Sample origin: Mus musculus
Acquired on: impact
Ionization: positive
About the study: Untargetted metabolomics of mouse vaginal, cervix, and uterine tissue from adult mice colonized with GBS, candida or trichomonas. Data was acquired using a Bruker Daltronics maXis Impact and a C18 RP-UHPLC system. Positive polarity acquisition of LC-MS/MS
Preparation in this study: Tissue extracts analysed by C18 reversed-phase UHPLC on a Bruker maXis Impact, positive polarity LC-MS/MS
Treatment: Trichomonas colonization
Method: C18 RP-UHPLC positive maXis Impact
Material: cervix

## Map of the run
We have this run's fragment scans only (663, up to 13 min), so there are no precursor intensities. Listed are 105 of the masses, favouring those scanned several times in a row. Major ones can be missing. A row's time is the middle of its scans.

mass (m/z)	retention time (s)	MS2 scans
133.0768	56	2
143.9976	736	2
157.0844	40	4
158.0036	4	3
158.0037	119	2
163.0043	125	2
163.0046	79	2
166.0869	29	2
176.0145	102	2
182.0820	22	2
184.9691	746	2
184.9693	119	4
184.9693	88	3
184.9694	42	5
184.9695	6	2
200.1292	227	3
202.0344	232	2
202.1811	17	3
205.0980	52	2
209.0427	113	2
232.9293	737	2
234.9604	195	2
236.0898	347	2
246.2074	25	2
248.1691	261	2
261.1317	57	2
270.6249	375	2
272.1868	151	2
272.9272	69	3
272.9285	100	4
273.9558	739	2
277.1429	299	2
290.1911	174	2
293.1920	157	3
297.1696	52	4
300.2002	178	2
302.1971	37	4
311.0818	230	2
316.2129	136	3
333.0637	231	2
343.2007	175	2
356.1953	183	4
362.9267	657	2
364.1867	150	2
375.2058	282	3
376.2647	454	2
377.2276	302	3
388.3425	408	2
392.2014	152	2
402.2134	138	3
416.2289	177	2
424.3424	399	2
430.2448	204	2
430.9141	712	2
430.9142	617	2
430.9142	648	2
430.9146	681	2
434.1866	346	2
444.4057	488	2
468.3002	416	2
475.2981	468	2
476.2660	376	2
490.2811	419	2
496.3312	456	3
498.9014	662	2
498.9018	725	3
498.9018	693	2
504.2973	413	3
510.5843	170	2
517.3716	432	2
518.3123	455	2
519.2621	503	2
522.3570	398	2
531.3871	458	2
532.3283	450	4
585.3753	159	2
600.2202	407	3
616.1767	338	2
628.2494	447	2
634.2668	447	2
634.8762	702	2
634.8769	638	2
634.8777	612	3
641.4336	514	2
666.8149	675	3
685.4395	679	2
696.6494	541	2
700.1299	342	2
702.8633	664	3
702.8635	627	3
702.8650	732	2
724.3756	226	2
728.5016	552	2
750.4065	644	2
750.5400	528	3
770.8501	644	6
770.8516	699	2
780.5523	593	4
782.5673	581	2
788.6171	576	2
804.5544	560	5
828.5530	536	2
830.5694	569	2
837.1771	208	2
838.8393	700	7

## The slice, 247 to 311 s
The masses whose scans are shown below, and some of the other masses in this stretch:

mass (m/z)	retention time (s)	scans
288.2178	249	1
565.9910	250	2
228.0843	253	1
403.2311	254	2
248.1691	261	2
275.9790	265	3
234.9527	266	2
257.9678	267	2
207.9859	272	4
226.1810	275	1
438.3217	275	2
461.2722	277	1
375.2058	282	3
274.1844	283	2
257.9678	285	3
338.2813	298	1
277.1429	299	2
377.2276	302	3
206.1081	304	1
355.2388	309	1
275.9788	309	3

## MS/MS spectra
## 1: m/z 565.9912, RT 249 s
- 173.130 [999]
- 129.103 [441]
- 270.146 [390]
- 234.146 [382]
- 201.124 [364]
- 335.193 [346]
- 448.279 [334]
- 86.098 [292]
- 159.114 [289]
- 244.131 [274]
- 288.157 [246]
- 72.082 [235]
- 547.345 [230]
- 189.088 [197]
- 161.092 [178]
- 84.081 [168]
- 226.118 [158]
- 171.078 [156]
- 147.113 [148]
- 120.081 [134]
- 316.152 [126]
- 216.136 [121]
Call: Fragments with one fitting formula: 86.098 C5H12N+, 84.081 C5H10N+, 72.082 C4H10N+. No formula scored well. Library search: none.

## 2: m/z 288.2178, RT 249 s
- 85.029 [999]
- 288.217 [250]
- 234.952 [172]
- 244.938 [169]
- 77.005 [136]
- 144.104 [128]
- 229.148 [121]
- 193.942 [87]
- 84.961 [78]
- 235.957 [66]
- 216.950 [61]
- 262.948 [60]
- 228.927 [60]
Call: Fragment formulas: 144.104 C7H14NO2+, 85.029 C4H5O2+. Ion formula C15H30NO4+; adduct and structure open. (p = 0.99) Class: Fatty Acyls.

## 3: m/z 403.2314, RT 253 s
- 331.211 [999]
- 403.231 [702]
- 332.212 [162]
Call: C18H36NaO8+; most likely C18H36O8 as [M+Na]+. No structure assigned. A better scan would help confirm this. (p = 0.79).
Structure candidates for C18H36O8 [M+Na]+, most likely first:
  CC(O)COC(C)COC(C)COC(C)COC(C)COCCC(=O)O: 0.23
  CCC(C)COCCOCCOCCOCCOCCOCCC(=O)O: 0.09
  other: 0.68

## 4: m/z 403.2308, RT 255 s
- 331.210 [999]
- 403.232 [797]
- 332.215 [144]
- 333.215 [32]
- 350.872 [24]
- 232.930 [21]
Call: C18H36NaO8+; most likely C18H36O8 as [M+Na]+. No structure assigned. (p = 0.85)

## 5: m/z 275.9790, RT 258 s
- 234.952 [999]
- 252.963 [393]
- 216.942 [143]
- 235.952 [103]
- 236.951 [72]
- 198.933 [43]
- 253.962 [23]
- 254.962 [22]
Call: Likely inorganic or metal-containing ion. (p = 0.80)

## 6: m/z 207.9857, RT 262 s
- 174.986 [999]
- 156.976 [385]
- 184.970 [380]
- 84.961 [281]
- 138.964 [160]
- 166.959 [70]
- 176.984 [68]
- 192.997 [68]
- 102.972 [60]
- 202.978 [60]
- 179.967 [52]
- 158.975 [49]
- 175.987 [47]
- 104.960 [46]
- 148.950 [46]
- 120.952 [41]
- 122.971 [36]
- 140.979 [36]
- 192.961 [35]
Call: Likely inorganic or metal-containing ion. (p = 0.80)

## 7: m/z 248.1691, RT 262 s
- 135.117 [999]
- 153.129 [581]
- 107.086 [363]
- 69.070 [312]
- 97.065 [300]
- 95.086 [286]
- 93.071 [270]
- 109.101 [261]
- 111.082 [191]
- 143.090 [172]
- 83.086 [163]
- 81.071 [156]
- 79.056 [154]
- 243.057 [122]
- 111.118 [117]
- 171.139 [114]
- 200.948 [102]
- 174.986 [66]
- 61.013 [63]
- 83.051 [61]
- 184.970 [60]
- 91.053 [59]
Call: Ion formula C12H26NO2S+; adduct and structure open. A better scan would help confirm this. (p = 0.96)

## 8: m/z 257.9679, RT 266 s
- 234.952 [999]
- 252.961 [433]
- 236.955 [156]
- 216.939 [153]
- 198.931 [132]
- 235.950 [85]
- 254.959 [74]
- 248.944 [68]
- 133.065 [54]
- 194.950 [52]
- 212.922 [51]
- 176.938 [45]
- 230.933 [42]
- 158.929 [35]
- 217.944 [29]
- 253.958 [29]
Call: Likely inorganic or metal-containing ion. (p = 0.80)

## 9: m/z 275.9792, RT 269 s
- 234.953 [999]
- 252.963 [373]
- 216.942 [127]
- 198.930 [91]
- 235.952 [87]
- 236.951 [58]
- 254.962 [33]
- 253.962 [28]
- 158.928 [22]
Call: Likely inorganic or metal-containing ion. (p = 0.80)

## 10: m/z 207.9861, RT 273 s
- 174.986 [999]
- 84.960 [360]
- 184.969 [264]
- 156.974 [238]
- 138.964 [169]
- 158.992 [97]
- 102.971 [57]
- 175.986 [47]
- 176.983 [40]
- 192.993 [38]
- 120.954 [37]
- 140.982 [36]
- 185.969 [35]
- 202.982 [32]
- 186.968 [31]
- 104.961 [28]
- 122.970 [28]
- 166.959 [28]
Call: Likely inorganic or metal-containing ion. (p = 0.80)

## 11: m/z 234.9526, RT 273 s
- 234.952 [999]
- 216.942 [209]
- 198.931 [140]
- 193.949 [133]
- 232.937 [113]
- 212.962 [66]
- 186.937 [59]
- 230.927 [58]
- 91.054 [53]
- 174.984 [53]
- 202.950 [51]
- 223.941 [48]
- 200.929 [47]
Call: Likely inorganic or metal-containing ion. (p = 0.80)

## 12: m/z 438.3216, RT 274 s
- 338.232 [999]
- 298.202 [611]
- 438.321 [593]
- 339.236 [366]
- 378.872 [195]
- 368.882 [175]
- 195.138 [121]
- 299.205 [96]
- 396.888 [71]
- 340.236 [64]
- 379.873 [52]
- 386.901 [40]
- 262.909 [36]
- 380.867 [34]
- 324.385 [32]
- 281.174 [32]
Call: Formula candidates: C25H44NO5+ 0.53. If C25H44NO5+: fragment formulas: 338.232 C19H32NO4+, 298.202 C16H28NO4+, 195.138 C12H19O2+. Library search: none.

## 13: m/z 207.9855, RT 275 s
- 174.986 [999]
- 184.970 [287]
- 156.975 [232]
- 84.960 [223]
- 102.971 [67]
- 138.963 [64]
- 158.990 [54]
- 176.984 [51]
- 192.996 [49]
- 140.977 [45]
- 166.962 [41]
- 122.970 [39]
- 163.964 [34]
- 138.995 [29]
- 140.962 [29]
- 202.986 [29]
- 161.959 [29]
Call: Likely inorganic or metal-containing ion. (p = 0.80)

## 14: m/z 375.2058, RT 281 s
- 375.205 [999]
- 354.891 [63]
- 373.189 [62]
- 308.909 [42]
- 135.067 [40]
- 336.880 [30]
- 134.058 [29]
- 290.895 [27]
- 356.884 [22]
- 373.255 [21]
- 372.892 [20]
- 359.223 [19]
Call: Tentative composition C24H27N2O2+. A better scan would help confirm this.

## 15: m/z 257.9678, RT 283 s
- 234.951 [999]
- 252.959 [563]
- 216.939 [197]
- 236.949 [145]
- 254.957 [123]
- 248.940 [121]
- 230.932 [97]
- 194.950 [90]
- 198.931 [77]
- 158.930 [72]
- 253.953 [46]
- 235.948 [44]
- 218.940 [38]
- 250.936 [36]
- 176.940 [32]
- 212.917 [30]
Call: Likely inorganic or metal-containing ion. (p = 0.80)

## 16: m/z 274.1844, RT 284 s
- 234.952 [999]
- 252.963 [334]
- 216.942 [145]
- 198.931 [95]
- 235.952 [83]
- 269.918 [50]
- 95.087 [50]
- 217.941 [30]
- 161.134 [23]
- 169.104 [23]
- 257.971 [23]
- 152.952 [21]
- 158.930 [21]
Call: Likely inorganic or metal-containing ion. (p = 0.80)

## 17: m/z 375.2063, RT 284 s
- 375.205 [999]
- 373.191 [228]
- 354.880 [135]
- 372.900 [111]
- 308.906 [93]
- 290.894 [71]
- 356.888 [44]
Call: Tentative composition C24H27N2O2+. A better scan would help confirm this.

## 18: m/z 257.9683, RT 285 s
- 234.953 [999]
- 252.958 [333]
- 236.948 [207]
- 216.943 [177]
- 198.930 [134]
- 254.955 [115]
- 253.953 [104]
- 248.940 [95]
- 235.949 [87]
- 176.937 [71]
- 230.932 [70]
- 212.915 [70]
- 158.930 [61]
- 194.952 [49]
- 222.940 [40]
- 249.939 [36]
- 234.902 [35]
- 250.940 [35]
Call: Likely inorganic or metal-containing ion. (p = 0.80)

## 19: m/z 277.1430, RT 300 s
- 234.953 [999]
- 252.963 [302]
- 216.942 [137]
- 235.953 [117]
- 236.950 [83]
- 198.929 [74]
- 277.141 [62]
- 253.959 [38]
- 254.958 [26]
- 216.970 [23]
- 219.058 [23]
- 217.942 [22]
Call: Likely inorganic or metal-containing ion. (p = 0.80)

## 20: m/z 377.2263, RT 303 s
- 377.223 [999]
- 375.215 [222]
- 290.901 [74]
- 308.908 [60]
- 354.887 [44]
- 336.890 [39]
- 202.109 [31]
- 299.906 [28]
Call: Tentative composition C24H29N2O2+. A better scan would help confirm this.

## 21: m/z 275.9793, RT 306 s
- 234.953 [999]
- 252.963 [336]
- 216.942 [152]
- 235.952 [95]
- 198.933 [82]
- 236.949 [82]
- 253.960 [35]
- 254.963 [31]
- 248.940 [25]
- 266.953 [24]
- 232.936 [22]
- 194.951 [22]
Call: Likely inorganic or metal-containing ion. (p = 0.80)

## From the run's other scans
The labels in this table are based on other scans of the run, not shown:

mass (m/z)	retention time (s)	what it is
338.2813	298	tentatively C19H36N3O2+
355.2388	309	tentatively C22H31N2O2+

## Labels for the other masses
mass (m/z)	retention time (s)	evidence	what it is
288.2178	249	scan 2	C15H30NO4+
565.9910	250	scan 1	no label
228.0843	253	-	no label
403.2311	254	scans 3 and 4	probably C18H36O8 [M+Na]+
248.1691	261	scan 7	probably C12H26NO2S+
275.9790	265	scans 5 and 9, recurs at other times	probably an inorganic or metal-containing ion (perhaps background, or a peak's tail)
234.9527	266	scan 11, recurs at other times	probably an inorganic or metal-containing ion (perhaps background, or a peak's tail)
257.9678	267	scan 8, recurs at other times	probably an inorganic or metal-containing ion (perhaps background, or a peak's tail)
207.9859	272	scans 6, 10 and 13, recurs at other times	probably an inorganic or metal-containing ion (perhaps background, or a peak's tail)
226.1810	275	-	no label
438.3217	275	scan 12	no label
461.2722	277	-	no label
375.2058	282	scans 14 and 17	tentatively C24H27N2O2+
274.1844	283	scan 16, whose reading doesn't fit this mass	no label
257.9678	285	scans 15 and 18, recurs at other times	probably an inorganic or metal-containing ion (perhaps background, or a peak's tail)
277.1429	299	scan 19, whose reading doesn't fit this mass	no label
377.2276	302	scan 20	tentatively C24H29N2O2+
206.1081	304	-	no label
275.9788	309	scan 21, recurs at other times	probably an inorganic or metal-containing ion (perhaps background, or a peak's tail)